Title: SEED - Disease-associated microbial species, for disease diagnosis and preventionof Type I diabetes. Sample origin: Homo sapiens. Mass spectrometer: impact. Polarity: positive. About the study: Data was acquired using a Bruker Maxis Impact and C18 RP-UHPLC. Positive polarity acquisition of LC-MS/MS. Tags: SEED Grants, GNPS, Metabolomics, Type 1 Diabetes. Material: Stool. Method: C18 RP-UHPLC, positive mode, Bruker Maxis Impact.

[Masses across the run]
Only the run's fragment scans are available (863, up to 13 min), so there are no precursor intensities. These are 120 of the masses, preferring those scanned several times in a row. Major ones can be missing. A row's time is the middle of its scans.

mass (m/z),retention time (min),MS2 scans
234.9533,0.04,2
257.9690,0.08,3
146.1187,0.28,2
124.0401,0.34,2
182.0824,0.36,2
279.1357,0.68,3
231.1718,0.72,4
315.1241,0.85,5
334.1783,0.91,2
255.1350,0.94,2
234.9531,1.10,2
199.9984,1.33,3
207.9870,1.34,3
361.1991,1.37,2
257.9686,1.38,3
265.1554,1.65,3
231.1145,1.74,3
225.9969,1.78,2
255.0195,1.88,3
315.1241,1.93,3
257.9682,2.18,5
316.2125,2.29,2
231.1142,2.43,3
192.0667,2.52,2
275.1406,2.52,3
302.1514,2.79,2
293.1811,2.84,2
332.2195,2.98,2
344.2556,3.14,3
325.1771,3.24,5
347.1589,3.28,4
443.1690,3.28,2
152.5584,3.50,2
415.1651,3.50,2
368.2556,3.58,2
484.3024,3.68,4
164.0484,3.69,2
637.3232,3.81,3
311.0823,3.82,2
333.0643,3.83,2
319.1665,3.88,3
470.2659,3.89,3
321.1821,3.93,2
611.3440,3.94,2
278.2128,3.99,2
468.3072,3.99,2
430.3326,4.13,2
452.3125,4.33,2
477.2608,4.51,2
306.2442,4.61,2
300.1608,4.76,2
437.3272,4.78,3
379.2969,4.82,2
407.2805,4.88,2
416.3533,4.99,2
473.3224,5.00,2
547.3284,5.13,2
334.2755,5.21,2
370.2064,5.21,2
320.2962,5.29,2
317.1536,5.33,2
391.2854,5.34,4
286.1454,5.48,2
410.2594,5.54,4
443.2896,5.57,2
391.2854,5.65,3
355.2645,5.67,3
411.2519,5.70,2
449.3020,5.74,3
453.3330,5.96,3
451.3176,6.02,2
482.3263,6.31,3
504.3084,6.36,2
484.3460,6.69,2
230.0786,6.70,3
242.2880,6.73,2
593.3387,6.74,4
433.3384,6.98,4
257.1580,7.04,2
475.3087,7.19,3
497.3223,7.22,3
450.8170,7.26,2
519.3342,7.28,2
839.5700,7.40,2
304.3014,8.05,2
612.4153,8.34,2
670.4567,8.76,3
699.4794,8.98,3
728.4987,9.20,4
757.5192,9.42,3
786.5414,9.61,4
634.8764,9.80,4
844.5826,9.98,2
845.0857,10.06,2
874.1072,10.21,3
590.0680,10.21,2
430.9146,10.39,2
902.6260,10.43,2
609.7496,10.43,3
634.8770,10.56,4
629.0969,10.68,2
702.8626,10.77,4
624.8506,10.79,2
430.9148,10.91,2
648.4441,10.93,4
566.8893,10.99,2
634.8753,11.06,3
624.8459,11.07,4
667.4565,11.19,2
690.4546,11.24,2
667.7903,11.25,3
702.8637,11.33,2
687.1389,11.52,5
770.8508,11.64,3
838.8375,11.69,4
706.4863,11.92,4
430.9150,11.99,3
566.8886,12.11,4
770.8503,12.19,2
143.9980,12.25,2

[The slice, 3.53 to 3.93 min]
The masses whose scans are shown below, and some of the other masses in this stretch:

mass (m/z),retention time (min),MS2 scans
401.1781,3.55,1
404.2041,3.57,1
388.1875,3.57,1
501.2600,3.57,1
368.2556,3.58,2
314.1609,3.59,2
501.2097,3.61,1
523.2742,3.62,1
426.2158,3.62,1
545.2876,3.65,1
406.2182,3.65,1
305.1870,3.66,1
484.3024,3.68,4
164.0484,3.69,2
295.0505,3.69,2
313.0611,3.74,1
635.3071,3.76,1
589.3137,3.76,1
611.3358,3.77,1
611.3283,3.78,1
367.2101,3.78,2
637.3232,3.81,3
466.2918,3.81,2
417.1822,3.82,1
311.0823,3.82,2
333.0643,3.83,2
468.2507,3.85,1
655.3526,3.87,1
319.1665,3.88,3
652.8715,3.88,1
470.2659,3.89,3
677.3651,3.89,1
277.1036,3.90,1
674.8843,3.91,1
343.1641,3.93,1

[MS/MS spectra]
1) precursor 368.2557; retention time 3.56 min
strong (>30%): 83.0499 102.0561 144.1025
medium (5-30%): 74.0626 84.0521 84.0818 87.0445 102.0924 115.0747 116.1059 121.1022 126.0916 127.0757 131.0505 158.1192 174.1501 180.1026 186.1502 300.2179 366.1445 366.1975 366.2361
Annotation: Fragments with one fitting formula: 121.1022 C9H13+, 102.0561 C4H8NO2+, 87.0445 C4H7O2+, 84.0818 C5H10N+. Candidate ion formulas, none certain: C19H34N3O4+ 0.37. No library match.

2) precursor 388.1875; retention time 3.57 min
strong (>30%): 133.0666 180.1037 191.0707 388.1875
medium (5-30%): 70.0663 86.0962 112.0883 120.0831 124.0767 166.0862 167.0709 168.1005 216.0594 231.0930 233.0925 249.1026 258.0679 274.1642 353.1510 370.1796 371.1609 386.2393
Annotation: Ion formula probably C20H26N3O5+.
Fragment ions: 70.0663: C4H8N+ | 86.0962: C5H12N+ | 112.0883: C5H10N3+ | 124.0767: C7H10NO+ | 133.0666: C9H9O+ | 166.0862: C9H12NO2+ | 167.0709: C9H11O3+ | 180.1037: C10H14NO2+ | 191.0707: C11H11O3+ loss of C9H15N3O2 | 233.0925: C12H13N2O3+ loss of C8H13NO2 | 249.1026: C13H15NO4+• | 258.0679: C18H10O2+• | 353.1510: C20H21N2O4+ loss of H2O + NH3 | 370.1796: C20H24N3O4+ loss of H2O | 371.1609: C20H23N2O5+ loss of NH3 | 388.1875: C20H26N3O5+ precursor

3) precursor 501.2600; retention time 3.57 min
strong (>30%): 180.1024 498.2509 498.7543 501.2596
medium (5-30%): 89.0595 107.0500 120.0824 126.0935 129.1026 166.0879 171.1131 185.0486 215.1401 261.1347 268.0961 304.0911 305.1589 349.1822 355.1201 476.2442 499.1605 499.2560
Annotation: Fragments with one fitting formula: 126.0935 C7H12NO+, 120.0824 C8H10N+, 89.0595 C4H9O2+. No confident formula. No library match.

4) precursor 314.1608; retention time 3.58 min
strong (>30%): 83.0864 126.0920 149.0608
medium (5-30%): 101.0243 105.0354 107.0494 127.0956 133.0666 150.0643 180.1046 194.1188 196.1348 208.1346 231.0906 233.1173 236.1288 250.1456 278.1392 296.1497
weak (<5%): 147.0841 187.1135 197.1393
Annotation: Ion formula probably C15H24NO6+.
Fragment ions: 83.0864: C6H11+ | 101.0243: C4H5O3+ | 105.0354: C7H5O+ | 107.0494: C7H7O+ | 126.0920: C7H12NO+ loss of C8H12O5 | 133.0666: C9H9O+ loss of C6H15NO5 | 149.0608: C9H9O2+ loss of C6H15NO4 | 180.1046: C10H14NO2+ loss of C5H10O4 | 187.1135: C13H15O+ | 194.1188: C11H16NO2+ loss of C4H8O4 | 196.1348: C11H18NO2+ loss of C4H6O4 | 208.1346: C12H18NO2+ loss of C3H6O4 | 231.0906: C13H13NO3+• | 233.1173: C14H17O3+ | 236.1288: C13H18NO3+ loss of C2H6O3 | 250.1456: C14H20NO3+ loss of CH2O2 + H2O | 278.1392: C15H20NO4+ loss of 2 H2O | 296.1497: C15H22NO5+ loss of H2O

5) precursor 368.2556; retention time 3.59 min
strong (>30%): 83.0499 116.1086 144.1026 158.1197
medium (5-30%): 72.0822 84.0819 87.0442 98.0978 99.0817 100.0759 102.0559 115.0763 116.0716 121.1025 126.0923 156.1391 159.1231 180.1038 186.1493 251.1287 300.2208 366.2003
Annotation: Fragments with one fitting formula: 158.1197 C8H16NO2+, 121.1025 C9H13+, 116.1086 C6H14NO+, 116.0716 C5H10NO2+, 102.0559 C4H8NO2+, 98.0978 C6H12N+, 87.0442 C4H7O2+, 84.0819 C5H10N+, 72.0822 C4H10N+. Candidate ion formulas, none certain: C19H34N3O4+ 0.49. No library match.

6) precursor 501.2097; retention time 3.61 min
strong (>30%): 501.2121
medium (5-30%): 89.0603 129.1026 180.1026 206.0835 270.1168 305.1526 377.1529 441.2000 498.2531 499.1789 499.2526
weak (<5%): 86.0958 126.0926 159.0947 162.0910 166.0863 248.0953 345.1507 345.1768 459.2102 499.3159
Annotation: Fragments with one fitting formula: 89.0603 C4H9O2+, 86.0958 C5H12N+. No confident formula. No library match.

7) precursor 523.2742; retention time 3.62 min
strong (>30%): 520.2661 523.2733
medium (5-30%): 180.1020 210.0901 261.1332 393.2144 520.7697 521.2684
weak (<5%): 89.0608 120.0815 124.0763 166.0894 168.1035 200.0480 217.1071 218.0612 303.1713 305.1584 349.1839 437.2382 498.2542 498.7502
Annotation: Fragments with one fitting formula: 120.0815 C8H10N+, 89.0608 C4H9O2+. No confident formula. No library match.

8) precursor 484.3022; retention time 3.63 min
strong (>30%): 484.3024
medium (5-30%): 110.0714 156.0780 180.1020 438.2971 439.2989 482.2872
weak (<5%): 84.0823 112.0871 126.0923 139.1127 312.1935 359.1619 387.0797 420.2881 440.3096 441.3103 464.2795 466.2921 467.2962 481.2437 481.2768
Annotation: Ion formula probably C24H42N3O7+.
Fragment ions: 84.0823: C5H10N+ | 110.0714: C5H8N3+ | 112.0871: C5H10N3+ | 126.0923: C7H12NO+ | 139.1127: C9H15O+ | 156.0780: C6H10N3O2+ | 180.1020: C10H14NO2+ | 312.1935: C15H26N3O4+ loss of C9H16O3 | 420.2881: C23H38N3O4+ loss of CH2O2 + H2O | 438.2971: C23H40N3O5+ loss of CH2O2 | 466.2921: C24H40N3O6+ loss of H2O | 484.3024: C24H42N3O7+ precursor

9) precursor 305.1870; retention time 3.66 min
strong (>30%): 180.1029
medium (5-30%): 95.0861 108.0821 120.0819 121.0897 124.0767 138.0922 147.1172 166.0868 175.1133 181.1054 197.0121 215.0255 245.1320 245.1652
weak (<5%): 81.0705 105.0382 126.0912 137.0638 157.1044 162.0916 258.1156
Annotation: The ion is C17H25N2O3+.
Fragment ions: 81.0705: C6H9+ | 95.0861: C7H11+ | 108.0821: C7H10N+ loss of C10H15NO3 | 120.0819: C8H10N+ loss of C9H15NO3 | 124.0767: C7H10NO+ loss of C10H15NO2 | 126.0912: C7H12NO+ loss of C10H13NO2 | 138.0922: C8H12NO+ loss of C9H13NO2 | 147.1172: C11H15+ loss of C6H10N2O3 | 162.0916: C10H12NO+ loss of C7H13NO2 | 166.0868: C9H12NO2+ loss of C8H13NO | 175.1133: C12H15O+ loss of C5H10N2O2 | 180.1029: C10H14NO2+ loss of C7H11NO | 245.1320: C14H17N2O2+ loss of C3H8O | 245.1652: C15H21N2O+ loss of C2H4O2

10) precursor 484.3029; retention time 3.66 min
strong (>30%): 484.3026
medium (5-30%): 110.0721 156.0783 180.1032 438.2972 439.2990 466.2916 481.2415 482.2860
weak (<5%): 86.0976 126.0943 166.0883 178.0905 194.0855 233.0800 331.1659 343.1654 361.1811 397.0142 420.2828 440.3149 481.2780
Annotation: Mass differences fit H2O to 466.2916, CO2 to 440.3149, CH2O2 to 438.2972. Fragments with one fitting formula: 86.0976 C5H12N+. Candidate ion formulas, none certain: C24H42N3O7+ 0.46. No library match.

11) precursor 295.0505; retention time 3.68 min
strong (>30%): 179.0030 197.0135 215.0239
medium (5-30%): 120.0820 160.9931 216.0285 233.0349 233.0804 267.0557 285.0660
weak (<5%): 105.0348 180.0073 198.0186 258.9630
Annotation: Reads as metal adduct ion.

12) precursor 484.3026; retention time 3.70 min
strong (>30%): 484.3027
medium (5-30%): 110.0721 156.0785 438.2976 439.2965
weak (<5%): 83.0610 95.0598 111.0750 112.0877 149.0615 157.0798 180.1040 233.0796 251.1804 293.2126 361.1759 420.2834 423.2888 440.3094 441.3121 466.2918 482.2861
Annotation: Mass differences fit H2O to 466.2918, CH2O2 to 438.2976. Candidate ion formulas, none certain: C24H42N3O7+ 0.59; C28H42N3O2S+ 0.22. Top candidate: [M+H]+ of C24H41N3O7. Assuming C24H42N3O7+: assigned product ions: 466.2918 C24H40N3O6+, 438.2976 C23H40N3O5+, 423.2888 C23H39N2O5+, 251.1804 C19H23+, 233.0796 C8H13N2O6+, 180.1040 C10H14NO2+, 156.0785 C6H10N3O2+, 149.0615 C9H9O2+, 112.0877 C5H10N3+, 110.0721 C5H8N3+, 83.0610 C4H7N2+. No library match. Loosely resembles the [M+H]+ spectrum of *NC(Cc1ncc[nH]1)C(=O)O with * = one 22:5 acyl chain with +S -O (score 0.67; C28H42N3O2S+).

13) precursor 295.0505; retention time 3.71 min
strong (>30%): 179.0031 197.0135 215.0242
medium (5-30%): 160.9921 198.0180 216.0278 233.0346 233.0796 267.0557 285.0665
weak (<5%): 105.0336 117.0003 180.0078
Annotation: Reads as metal adduct ion.

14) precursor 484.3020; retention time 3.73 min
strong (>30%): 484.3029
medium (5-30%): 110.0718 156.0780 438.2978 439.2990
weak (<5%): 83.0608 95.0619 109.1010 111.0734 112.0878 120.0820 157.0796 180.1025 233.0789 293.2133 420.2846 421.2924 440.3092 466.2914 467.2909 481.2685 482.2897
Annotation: Mass differences fit H2O to 466.2914, CH2O2 to 438.2978, CH2O2 + H2O to 420.2846. Fragments with one fitting formula: 120.0820 C8H10N+, 95.0619 C5H7N2+. Candidate ion formulas, none certain: C24H42N3O7+ 0.43. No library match. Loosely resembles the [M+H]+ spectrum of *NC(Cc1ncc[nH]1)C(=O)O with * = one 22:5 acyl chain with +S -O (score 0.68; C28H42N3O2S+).

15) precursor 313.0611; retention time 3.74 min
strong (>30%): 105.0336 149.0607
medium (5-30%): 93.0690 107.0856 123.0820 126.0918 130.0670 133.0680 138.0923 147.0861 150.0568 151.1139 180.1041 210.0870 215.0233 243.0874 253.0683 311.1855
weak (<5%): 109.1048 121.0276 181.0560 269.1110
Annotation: Fragments with one fitting formula: 130.0670 C9H8N+, 123.0820 C8H11O+. No confident formula. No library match.

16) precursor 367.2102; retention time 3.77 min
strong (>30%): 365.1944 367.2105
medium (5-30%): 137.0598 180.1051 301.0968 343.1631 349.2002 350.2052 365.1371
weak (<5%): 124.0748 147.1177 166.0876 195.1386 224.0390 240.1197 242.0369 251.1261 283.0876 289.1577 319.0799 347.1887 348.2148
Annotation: Ion formula probably C18H32NaO6+.

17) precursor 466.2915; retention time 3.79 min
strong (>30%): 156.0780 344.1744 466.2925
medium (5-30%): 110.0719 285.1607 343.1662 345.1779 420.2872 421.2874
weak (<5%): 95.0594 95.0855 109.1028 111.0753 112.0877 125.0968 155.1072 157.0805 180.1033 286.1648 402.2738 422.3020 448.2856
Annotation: Mass differences fit CH2O2 to 420.2872. Fragments with one fitting formula: 109.1028 C8H13+. No confident formula. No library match.

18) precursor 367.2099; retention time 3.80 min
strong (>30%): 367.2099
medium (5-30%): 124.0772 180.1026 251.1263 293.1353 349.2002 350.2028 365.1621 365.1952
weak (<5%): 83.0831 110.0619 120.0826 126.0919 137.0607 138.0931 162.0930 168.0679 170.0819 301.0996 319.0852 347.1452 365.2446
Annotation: Mass differences fit H2O to 349.2002. Fragments with one fitting formula: 138.0931 C8H12NO+, 120.0826 C8H10N+, 110.0619 C6H8NO+. Candidate ion formulas, none certain: C15H31N2O8+ 0.30. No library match.

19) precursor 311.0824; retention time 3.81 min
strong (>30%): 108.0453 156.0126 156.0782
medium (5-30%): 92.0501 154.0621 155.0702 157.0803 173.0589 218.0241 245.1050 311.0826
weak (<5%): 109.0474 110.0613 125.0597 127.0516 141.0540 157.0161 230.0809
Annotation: Likely Sulfadimethoxine, COc1cc(NS(=O)(=O)c2ccc(N)cc2)nc(OC)n1 (C12H14N4O4S, [M+H]+).
Possible structures for C12H14N4O4S [M+H]+ (probability): Sulfadimethoxine, COc1cc(NS(=O)(=O)c2ccc(N)cc2)nc(OC)n1 79% | sulphamoprine, COc1cc(OC)nc(NS(=O)(=O)c2ccc(N)cc2)n1 9% | Sulfadoxine, COc1ncnc(NS(=O)(=O)c2ccc(N)cc2)c1OC 5% | none of these 7%
Fragment ions: 92.0501: C6H6N+ (piece *c1ccc(N)cc1) | 108.0453: C6H6NO+ | 127.0516: C5H7N2O2+ loss of C7H8N2O2S | 154.0621: C6H8N3O2+ (piece *Nc1cc(OC)nc(OC)n1) | 156.0126: C6H6NO2S+ (piece *S(=O)(=O)c1ccc(N)cc1) | 156.0782: C6H10N3O2+ (piece *Nc1cc(OC)nc(OC)n1) | 218.0241: C6H8N3O4S+ (piece *S(=O)(=O)Nc1cc(OC)nc(OC)n1) | 245.1050: C12H13N4O2+ loss of H2O2S | 311.0826: C12H15N4O4S+ precursor

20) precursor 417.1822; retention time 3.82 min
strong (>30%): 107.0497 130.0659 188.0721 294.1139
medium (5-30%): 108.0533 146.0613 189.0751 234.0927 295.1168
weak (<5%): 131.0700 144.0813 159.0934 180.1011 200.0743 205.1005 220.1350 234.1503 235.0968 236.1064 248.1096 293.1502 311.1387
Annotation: Ion C25H25N2O4+, likely [M+H]+ of C25H24N2O4; structure open.
Fragment ions: 107.0497: C7H7O+ | 130.0659: C9H8N+ | 144.0813: C10H10N+ | 146.0613: C9H8NO+ | 188.0721: C11H10NO2+ | 234.0927: C16H12NO+ loss of C9H13NO3 | 294.1139: C18H16NO3+ loss of C7H9NO

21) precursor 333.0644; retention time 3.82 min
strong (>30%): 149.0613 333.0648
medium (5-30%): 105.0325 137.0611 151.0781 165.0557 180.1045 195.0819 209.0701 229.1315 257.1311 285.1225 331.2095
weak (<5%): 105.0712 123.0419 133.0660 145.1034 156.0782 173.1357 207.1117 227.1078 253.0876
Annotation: Elutes with scan 19, and the two masses fit one molecule, C12H14N4O4S, as [M+H]+ there and [M+Na]+ here. That would make the ion C12H14N4NaO4S+.

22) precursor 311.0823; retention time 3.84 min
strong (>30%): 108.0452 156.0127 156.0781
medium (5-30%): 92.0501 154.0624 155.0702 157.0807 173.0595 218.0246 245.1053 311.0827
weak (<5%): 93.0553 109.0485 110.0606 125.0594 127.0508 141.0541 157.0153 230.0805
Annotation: The ion is C12H15N4O4S+.
Fragment ions: 92.0501: C6H6N+ | 108.0452: C6H6NO+ | 127.0508: C5H7N2O2+ loss of C7H8N2O2S | 154.0624: C6H8N3O2+ loss of C6H7NO2S | 156.0127: C6H6NO2S+ loss of C6H9N3O2 | 156.0781: C6H10N3O2+ loss of C6H5NO2S | 218.0246: C6H8N3O4S+ loss of C6H7N | 245.1053: C12H13N4O2+ loss of H2O2S | 311.0827: C12H15N4O4S+ precursor

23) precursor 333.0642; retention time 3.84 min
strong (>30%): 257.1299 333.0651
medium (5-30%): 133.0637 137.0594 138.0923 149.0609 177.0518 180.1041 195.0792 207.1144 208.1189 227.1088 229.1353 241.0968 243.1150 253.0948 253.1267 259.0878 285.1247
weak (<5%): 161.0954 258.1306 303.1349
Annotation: Comes out with scan 19, and the two masses fit one molecule, C12H14N4O4S, as [M+H]+ there and [M+Na]+ here. That would make the ion C12H14N4NaO4S+.

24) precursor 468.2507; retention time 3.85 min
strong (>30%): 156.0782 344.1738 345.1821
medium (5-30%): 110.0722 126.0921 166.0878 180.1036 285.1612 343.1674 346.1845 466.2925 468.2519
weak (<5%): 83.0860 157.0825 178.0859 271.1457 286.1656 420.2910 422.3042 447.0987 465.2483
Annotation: Candidate ion formulas, none certain: C26H34N3O5+ 0.24. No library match.

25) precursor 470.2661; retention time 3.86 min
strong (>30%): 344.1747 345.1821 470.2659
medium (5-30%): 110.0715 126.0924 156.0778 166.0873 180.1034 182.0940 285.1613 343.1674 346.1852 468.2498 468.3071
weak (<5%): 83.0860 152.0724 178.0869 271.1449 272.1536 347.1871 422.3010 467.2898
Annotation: Candidate ion formulas, none certain: C26H36N3O5+ 0.11. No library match.

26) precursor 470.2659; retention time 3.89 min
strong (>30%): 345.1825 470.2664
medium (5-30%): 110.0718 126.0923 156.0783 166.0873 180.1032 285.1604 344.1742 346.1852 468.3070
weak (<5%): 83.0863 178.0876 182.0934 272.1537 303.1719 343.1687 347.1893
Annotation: Candidate ion formulas, none certain: C26H36N3O5+ 0.11. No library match.

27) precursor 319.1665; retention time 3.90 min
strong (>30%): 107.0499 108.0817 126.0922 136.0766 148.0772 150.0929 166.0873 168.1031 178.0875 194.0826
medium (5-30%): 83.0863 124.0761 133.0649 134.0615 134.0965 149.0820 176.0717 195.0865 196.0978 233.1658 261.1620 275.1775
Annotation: Ion formula probably C17H23N2O4+.
Fragment ions: 83.0863: C6H11+ | 107.0499: C7H7O+ | 108.0817: C7H10N+ | 124.0761: C7H10NO+ loss of C10H13NO3 | 126.0922: C7H12NO+ loss of C10H11NO3 | 133.0649: C9H9O+ loss of C8H14N2O3 | 134.0615: C8H8NO+ loss of C9H15NO3 | 134.0965: C9H12N+ loss of C8H11NO4 | 136.0766: C8H10NO+ loss of C9H13NO3 | 148.0772: C9H10NO+ loss of C8H13NO3 | 150.0929: C9H12NO+ loss of C8H11NO3 | 166.0873: C9H12NO2+ loss of C8H11NO2 | 168.1031: C9H14NO2+ loss of C8H9NO2 | 176.0717: C10H10NO2+ loss of C7H13NO2 | 178.0875: C10H12NO2+ loss of C7H11NO2 | 194.0826: C10H12NO3+ loss of C7H11NO | 196.0978: C10H14NO3+ loss of C7H9NO | 233.1658: C14H21N2O+ loss of C3H2O3 | 261.1620: C15H21N2O2+ loss of C2H2O2 | 275.1775: C16H23N2O2+ loss of CO2

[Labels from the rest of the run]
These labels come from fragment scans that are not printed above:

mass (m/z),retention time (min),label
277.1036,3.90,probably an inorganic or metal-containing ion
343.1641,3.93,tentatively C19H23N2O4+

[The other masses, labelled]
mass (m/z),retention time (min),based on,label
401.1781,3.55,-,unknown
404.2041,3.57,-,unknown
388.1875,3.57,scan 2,tentatively C20H26N3O5+
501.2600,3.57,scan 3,unknown
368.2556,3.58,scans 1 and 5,unknown
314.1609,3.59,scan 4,tentatively C15H24NO6+
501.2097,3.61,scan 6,unknown
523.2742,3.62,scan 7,unknown
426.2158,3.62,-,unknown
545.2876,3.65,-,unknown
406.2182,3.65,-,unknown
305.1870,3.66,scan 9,C17H25N2O3+
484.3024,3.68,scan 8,tentatively C24H42N3O7+
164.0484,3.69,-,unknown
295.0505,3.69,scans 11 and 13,probably a metal adduct ion
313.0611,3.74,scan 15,unknown
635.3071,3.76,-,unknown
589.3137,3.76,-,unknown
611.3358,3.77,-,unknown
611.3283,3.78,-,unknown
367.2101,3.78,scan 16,tentatively C18H32NaO6+
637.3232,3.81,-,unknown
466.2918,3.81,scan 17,unknown
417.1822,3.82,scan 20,probably C25H24N2O4 [M+H]+
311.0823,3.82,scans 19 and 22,"likely Sulfadimethoxine, C12H14N4O4S [M+H]+, often an added standard"
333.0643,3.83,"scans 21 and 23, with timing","probably [M+Na]+ of the molecule that gives 311.0823 (likely Sulfadimethoxine), often an added standard"
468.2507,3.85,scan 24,unknown
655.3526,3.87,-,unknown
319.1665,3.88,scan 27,tentatively C17H23N2O4+
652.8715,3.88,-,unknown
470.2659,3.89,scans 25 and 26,unknown
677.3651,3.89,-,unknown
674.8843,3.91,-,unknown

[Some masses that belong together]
- At 3.82 min, 2 masses probably come from one molecule, likely Sulfadimethoxine (C12H14N4O4S), often an added standard: 311.0823 [M+H]+ and 333.0643 [M+Na]+.